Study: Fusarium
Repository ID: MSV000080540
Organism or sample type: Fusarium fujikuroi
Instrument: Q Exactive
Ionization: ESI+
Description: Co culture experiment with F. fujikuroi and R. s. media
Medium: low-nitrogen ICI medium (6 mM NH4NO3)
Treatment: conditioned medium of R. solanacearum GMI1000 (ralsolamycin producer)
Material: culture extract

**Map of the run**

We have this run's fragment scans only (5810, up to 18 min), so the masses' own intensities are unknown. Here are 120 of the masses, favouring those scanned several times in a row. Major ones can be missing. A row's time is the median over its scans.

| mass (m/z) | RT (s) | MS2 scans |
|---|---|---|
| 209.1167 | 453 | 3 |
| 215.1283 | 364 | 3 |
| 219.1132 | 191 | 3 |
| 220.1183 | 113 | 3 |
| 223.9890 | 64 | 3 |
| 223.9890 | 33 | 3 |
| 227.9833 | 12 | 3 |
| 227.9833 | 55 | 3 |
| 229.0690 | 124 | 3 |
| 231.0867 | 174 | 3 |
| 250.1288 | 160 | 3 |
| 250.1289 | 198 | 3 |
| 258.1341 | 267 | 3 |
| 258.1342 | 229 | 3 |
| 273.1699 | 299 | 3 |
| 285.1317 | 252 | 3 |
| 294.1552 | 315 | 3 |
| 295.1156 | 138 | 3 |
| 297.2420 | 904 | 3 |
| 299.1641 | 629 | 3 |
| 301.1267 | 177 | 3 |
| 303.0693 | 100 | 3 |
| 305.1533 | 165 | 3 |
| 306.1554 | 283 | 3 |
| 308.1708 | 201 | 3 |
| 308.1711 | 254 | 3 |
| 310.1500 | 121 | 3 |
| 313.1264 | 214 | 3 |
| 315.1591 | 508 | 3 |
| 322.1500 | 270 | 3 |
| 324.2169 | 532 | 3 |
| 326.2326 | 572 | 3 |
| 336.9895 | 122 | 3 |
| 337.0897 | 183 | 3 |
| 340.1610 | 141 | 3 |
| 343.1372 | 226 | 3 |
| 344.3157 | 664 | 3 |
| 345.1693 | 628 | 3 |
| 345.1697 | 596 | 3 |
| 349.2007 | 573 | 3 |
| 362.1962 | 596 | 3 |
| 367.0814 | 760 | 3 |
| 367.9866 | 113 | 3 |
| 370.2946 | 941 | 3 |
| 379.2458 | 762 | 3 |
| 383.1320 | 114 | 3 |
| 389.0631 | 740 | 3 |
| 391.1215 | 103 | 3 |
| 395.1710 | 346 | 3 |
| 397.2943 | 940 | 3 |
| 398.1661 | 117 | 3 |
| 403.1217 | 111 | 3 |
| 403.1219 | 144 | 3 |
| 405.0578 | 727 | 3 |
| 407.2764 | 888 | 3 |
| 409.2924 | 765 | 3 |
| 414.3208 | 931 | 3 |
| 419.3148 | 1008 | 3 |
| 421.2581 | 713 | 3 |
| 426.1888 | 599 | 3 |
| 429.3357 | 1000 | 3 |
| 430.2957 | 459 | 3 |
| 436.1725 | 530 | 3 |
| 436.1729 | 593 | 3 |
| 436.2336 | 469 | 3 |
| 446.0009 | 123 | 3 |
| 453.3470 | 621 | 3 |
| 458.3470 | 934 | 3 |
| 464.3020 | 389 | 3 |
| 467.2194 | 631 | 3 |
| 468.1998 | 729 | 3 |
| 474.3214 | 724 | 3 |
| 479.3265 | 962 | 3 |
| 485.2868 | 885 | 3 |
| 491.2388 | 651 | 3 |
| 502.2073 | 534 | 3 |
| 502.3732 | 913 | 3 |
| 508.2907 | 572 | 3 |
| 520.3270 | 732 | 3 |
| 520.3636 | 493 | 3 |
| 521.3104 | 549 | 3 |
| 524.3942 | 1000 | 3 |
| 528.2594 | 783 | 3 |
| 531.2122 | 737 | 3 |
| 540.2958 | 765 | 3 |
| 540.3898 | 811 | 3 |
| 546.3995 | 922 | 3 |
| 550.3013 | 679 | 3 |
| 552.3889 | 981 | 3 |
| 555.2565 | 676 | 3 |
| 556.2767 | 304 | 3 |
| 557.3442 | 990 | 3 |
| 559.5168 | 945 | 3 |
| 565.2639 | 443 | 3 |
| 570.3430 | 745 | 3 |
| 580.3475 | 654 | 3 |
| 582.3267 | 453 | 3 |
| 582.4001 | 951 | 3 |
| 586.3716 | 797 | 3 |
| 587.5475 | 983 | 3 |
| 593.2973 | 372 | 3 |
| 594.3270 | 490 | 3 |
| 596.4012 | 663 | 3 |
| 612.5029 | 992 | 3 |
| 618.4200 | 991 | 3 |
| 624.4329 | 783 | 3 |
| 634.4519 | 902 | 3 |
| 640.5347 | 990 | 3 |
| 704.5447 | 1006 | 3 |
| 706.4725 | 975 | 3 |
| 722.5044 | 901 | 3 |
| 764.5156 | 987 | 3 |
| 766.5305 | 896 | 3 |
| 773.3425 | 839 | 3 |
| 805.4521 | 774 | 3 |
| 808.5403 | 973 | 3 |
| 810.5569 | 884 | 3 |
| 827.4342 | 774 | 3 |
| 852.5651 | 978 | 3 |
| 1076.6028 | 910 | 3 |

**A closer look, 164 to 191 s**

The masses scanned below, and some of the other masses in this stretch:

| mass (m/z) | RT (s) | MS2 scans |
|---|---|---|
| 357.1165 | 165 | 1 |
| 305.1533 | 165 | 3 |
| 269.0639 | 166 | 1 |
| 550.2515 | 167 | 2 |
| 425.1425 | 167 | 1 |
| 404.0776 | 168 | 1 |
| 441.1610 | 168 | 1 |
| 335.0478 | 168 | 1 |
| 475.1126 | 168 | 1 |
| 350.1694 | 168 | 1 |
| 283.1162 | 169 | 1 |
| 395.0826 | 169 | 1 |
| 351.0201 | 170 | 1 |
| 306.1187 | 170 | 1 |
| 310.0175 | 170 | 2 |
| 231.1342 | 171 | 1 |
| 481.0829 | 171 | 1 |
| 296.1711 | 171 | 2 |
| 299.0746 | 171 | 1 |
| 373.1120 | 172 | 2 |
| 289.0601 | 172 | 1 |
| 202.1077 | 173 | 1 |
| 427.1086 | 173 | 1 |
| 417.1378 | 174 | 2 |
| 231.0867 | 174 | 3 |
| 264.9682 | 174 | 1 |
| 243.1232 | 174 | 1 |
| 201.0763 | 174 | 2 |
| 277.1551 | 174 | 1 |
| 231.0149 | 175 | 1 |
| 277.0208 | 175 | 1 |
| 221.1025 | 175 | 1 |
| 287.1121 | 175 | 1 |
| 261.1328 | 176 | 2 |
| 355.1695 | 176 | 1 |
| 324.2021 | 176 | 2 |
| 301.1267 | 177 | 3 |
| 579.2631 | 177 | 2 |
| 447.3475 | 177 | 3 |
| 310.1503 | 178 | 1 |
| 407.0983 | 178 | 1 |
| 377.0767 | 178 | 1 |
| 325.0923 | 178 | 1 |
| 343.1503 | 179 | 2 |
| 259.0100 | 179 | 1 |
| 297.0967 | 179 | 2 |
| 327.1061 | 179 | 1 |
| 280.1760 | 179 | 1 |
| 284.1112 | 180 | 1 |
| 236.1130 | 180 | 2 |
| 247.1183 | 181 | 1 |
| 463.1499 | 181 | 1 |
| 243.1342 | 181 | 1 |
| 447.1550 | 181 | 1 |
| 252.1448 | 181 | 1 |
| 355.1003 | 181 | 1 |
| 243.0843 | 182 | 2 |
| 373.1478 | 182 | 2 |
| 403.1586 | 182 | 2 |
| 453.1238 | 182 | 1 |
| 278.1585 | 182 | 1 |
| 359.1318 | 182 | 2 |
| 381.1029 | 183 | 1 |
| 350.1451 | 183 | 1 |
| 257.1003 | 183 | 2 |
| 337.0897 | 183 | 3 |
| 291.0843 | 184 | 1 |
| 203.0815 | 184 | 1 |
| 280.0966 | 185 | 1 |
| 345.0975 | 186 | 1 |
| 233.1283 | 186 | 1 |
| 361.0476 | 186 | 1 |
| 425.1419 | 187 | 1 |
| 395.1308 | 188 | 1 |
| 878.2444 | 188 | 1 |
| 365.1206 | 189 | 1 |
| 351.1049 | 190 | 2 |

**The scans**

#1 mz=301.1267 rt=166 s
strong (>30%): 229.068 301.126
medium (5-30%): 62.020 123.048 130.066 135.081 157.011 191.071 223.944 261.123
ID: Likely formula C12H22O7 ([M+Na]+, ion C12H22NaO7+). This ion alone may not settle the call. Estimated probability 0.74.
Assigned peaks:
301.126 = C12H22NaO7+ precursor
229.068 = C8H14NaO6+ loss of C4H8O
191.071 = C11H11O3+
157.011 = C4H6NaO5+

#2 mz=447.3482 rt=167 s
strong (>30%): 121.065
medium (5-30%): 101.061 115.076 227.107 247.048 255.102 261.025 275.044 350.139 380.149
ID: Best ion formula, uncertain: C28H47O4+. A better scan would help confirm this. Estimated probability 0.73.
Assigned peaks:
227.107 = C15H15O2+
115.076 = C6H11O2+
101.061 = C5H9O2+

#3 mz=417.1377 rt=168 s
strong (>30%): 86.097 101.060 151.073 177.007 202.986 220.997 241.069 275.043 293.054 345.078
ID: By mass alone: 101.060 C5H9O2+, 86.097 C5H12N+. Formula: undetermined. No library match.

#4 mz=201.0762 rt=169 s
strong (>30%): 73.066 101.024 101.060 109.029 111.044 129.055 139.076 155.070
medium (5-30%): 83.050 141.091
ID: Best ion formula, uncertain: C9H13O5+. Estimated probability 0.82.
Assigned peaks:
155.070 = C8H11O3+ loss of CH2O2
139.076 = C8H11O2+ loss of CH2O3
129.055 = C6H9O3+ loss of C3H4O2
111.044 = C6H7O2+ loss of C3H6O3
109.029 = C6H5O2+ loss of C3H8O3
101.060 = C5H9O2+
101.024 = C4H5O3+
83.050 = C5H7O+
73.066 = C4H9O+

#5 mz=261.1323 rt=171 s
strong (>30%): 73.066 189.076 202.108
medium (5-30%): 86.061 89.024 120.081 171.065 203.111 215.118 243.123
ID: Mass differences fit H2O to 243.123. By mass alone: 120.081 C8H10N+, 89.024 C3H5O3+, 86.061 C4H8NO+, 73.066 C4H9O+. Formula: undetermined. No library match.

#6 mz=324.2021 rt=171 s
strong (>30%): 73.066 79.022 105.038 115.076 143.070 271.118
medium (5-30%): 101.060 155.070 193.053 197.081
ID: Best ion formula, uncertain: C14H30NO7+. This spectrum alone may not be enough to confirm it. Estimated probability 0.56.
Assigned peaks:
155.070 = C8H11O3+
143.070 = C7H11O3+
115.076 = C6H11O2+
101.060 = C5H9O2+
73.066 = C4H9O+

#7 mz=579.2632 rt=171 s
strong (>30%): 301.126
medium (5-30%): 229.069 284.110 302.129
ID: Appears at about the same time as scan 1, and the two masses fit one molecule, C12H22O7, as [M+Na]+ there and [2M+Na]+ here. From this scan alone: Formula: undetermined. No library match.

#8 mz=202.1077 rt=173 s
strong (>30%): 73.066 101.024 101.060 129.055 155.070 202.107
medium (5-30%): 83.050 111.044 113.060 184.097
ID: Formula only (level 4): ion C9H16NO4+; adduct uncertain.
Assigned peaks:
202.107 = C9H16NO4+ precursor
184.097 = C9H14NO3+ loss of H2O
155.070 = C8H11O3+ loss of CH5NO
129.055 = C6H9O3+ loss of C3H7NO
113.060 = C6H9O2+ loss of C3H7NO2
111.044 = C6H7O2+ loss of C3H9NO2
101.060 = C5H9O2+
101.024 = C4H5O3+
83.050 = C5H7O+
73.066 = C4H9O+

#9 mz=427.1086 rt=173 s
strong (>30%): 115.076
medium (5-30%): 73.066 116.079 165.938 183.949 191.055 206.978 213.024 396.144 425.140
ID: By mass alone: 115.076 C6H11O2+, 73.066 C4H9O+. Formula: undetermined. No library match.

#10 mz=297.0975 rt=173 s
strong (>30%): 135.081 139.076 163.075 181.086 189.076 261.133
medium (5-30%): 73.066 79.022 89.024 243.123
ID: By mass alone: 89.024 C3H5O3+, 73.066 C4H9O+. Formula candidates: C14H17O7+, score 0.47. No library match.

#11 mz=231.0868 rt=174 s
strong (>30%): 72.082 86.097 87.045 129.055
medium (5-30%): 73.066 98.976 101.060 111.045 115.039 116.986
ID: By mass alone: 129.055 C6H9O3+, 115.039 C5H7O3+, 111.045 C6H7O2+, 101.060 C5H9O2+, 87.045 C4H7O2+, 73.066 C4H9O+, 72.082 C4H10N+. Formula: undetermined. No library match.

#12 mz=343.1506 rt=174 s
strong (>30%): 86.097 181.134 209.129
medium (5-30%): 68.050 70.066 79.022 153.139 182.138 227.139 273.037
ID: Best ion formula, uncertain: C15H23N2O7+. This spectrum alone may not be enough to confirm it. Estimated probability 0.53.
Assigned peaks:
227.139 = C11H19N2O3+
209.129 = C11H17N2O2+
181.134 = C10H17N2O+
153.139 = C9H17N2+
86.097 = C5H12N+
70.066 = C4H8N+
68.050 = C4H6N+

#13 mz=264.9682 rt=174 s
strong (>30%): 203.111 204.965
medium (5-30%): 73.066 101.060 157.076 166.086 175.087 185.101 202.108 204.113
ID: Formula: undetermined. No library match.

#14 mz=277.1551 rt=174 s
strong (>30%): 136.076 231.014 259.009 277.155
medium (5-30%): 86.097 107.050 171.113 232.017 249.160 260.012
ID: Likely formula C15H20N2O3 ([M+H]+, ion C15H21N2O3+). Much of the strong signal is not assigned to this ion.

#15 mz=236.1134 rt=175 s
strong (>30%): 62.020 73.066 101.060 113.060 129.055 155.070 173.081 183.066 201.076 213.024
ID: Best ion formula, uncertain: C9H18NO6+. Estimated probability 0.83.
Assigned peaks:
201.076 = C9H13O5+ loss of H2O + NH3
183.066 = C9H11O4+ loss of 2 H2O + NH3
173.081 = C8H13O4+ loss of CH5NO2
155.070 = C8H11O3+
129.055 = C6H9O3+
113.060 = C6H9O2+
101.060 = C5H9O2+
73.066 = C4H9O+

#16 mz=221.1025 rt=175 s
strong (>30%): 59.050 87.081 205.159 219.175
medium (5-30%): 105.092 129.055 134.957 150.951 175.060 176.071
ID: Best ion formula, uncertain: C9H17O6+. This ion alone may not settle the call. Estimated probability 0.51.
Assigned peaks:
175.060 = C7H11O5+ loss of C2H6O
129.055 = C6H9O3+ loss of C3H8O3
105.092 = C5H13O2+
87.081 = C5H11O+
59.050 = C3H7O+

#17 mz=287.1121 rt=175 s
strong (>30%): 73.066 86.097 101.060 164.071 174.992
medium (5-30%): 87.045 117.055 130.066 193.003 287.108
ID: By mass alone: 130.066 C9H8N+, 117.055 C5H9O3+, 101.060 C5H9O2+, 87.045 C4H7O2+, 86.097 C5H12N+, 73.066 C4H9O+. Formula: undetermined. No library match.

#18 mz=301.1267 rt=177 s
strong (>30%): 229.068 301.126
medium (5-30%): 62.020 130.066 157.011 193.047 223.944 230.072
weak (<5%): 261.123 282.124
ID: Likely formula C12H22O7 ([M+Na]+, ion C12H22NaO7+). This ion alone may not settle the call. Estimated probability 0.74.
Assigned peaks:
301.126 = C12H22NaO7+ precursor
229.068 = C8H14NaO6+ loss of C4H8O
157.011 = C4H6NaO5+

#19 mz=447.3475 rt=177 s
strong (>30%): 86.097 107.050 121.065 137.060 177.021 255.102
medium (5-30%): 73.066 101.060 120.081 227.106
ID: By mass alone: 120.081 C8H10N+, 107.050 C7H7O+, 101.060 C5H9O2+, 86.097 C5H12N+, 73.066 C4H9O+. Formula: undetermined. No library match.

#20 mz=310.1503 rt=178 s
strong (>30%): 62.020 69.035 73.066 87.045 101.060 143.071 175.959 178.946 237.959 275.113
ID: By mass alone: 101.060 C5H9O2+, 87.045 C4H7O2+, 73.066 C4H9O+, 69.035 C4H5O+. Formula: undetermined. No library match.

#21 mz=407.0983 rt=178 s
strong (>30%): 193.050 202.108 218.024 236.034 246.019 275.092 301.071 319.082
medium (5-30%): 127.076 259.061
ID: By mass alone: 127.076 C7H11O2+. Formula candidates: C20H15N4O6+, score 0.19. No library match.

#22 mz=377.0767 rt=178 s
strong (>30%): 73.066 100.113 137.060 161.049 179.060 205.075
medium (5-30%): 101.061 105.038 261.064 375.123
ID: By mass alone: 101.061 C5H9O2+, 100.113 C6H14N+, 73.066 C4H9O+. Formula: undetermined. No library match.

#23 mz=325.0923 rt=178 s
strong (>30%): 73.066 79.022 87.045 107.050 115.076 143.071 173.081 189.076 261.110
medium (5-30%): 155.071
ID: By mass alone: 115.076 C6H11O2+, 107.050 C7H7O+, 87.045 C4H7O2+, 73.066 C4H9O+. Formula: undetermined. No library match.

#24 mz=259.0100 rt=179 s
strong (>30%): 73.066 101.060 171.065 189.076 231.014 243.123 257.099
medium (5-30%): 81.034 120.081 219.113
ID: Formula: undetermined. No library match.

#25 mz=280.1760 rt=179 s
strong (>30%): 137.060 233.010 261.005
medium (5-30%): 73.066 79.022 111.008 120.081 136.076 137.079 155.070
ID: Best ion formula, uncertain: C12H26NO6+. A better scan would help confirm this.

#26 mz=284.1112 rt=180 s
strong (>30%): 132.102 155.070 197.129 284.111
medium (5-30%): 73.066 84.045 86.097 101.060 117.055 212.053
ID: Mass differences fit C5H7NO3 to 155.070. By mass alone: 132.102 C6H14NO2+, 117.055 C5H9O3+, 101.060 C5H9O2+, 86.097 C5H12N+, 84.045 C4H6NO+, 73.066 C4H9O+. Formula: undetermined. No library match.

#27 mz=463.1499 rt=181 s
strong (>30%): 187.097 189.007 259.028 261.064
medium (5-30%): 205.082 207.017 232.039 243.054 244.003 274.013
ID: Formula candidates: C17H27N4O9S+, score 0.14. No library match.

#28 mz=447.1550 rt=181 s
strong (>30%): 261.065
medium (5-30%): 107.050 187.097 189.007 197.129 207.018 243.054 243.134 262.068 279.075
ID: By mass alone: 107.050 C7H7O+. Formula candidates: C25H23N2O6+, score 0.47. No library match.

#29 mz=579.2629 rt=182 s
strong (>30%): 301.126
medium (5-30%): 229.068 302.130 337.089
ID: This mass peaks at the same time as that of scan 1, and together they fit one molecule, C12H22O7, as [M+Na]+ there and [2M+Na]+ here. Going by this scan only: Formula: undetermined. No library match.

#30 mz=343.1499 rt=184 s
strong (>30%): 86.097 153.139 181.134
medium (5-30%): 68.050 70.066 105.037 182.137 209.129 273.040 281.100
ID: Best ion formula, uncertain: C15H23N2O7+. This spectrum alone may not be enough to confirm it. Estimated probability 0.51.
Assigned peaks:
209.129 = C11H17N2O2+
181.134 = C10H17N2O+
153.139 = C9H17N2+
86.097 = C5H12N+
70.066 = C4H8N+
68.050 = C4H6N+

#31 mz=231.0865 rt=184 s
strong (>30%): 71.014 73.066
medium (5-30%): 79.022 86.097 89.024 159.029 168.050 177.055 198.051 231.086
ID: Mass differences fit 3 H2O to 177.055. By mass alone: 89.024 C3H5O3+, 73.066 C4H9O+, 71.014 C3H3O2+. Formula: undetermined. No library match.

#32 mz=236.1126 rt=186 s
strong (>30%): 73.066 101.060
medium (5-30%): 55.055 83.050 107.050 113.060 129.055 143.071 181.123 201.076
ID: Likely formula C9H14O6 ([M+NH4]+, ion C9H18NO6+). Estimated probability 0.99.
Assigned peaks:
201.076 = C9H13O5+ loss of H2O + NH3
143.071 = C7H11O3+ loss of C2H7NO3
129.055 = C6H9O3+
113.060 = C6H9O2+
107.050 = C7H7O+
101.060 = C5H9O2+
83.050 = C5H7O+
73.066 = C4H9O+
55.055 = C4H7+

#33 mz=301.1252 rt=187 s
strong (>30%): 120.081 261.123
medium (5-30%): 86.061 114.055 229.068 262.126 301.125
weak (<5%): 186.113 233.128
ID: By mass alone: 86.061 C4H8NO+. Formula: undetermined. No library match.

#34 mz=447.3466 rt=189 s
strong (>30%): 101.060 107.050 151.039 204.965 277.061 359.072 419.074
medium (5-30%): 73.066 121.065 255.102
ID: By mass alone: 107.050 C7H7O+, 101.060 C5H9O2+, 73.066 C4H9O+. Formula: undetermined. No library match.

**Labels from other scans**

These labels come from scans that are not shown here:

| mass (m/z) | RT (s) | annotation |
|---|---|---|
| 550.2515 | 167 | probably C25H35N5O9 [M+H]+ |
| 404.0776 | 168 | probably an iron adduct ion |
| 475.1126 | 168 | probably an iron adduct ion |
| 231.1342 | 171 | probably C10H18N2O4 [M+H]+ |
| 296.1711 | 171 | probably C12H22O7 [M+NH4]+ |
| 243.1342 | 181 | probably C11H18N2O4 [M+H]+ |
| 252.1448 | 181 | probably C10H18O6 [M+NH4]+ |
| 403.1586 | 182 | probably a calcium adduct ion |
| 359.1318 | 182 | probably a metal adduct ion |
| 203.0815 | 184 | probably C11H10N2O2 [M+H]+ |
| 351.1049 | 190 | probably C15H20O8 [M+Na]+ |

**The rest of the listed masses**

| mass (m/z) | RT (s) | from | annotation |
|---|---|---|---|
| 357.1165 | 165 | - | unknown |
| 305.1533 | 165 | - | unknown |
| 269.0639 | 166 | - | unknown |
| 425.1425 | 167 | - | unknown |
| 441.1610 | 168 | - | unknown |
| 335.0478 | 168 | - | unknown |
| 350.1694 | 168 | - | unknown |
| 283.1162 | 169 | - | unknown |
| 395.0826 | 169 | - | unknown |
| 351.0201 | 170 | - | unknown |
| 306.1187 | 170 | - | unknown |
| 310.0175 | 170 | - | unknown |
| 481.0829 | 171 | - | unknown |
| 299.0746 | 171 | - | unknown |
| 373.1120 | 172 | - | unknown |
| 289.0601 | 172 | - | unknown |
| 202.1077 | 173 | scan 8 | C9H16NO4+ |
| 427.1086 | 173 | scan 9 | unknown |
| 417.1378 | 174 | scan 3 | unknown |
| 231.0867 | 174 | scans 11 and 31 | unknown |
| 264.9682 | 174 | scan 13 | unknown |
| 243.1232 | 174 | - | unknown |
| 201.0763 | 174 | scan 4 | tentatively C9H13O5+ |
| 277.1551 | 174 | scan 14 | probably C15H20N2O3 [M+H]+ (the spectrum may be mixed) |
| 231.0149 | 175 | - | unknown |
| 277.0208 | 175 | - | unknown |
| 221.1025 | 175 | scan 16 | tentatively C9H17O6+ |
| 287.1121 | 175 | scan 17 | unknown |
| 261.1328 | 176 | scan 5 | unknown |
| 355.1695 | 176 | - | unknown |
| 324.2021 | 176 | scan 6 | tentatively C14H30NO7+ |
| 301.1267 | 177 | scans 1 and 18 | probably C12H22O7 [M+Na]+ |
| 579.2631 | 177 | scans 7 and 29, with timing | probably [2M+Na]+ of the molecule that gives 301.1267 (C12H22O7) |
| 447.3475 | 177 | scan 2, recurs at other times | tentatively C28H47O4+ (perhaps background, or a peak's tail) |
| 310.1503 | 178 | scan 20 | unknown |
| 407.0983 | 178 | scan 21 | unknown |
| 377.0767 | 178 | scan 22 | unknown |
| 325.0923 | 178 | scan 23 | unknown |
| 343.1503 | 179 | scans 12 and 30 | tentatively C15H23N2O7+ |
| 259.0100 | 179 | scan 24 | unknown |
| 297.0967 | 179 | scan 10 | unknown |
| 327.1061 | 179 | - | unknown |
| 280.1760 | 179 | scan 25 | tentatively C12H26NO6+ |
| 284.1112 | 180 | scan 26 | unknown |
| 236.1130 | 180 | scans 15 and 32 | probably C9H14O6 [M+NH4]+ |
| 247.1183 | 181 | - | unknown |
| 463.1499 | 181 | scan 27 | unknown |
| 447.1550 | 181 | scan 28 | unknown |
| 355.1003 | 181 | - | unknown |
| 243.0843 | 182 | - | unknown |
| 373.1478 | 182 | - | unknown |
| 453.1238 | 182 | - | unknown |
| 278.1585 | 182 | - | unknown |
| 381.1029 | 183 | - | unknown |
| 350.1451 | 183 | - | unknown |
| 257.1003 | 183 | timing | probably [M+Na]+ of the molecule that gives 252.1448 (C10H18O6) |
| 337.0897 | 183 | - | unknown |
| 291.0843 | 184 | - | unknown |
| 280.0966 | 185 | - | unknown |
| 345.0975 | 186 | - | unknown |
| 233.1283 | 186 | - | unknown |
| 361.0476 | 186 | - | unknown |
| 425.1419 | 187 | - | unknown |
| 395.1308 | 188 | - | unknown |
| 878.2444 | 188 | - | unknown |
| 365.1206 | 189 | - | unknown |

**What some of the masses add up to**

- At 177 s, 2 masses probably come from one molecule, C12H22O7: 301.1267 [M+Na]+ and 579.2631 [2M+Na]+.
- At 181 s, 2 masses probably come from one molecule, C10H18O6: 252.1448 [M+NH4]+ and 257.1003 [M+Na]+.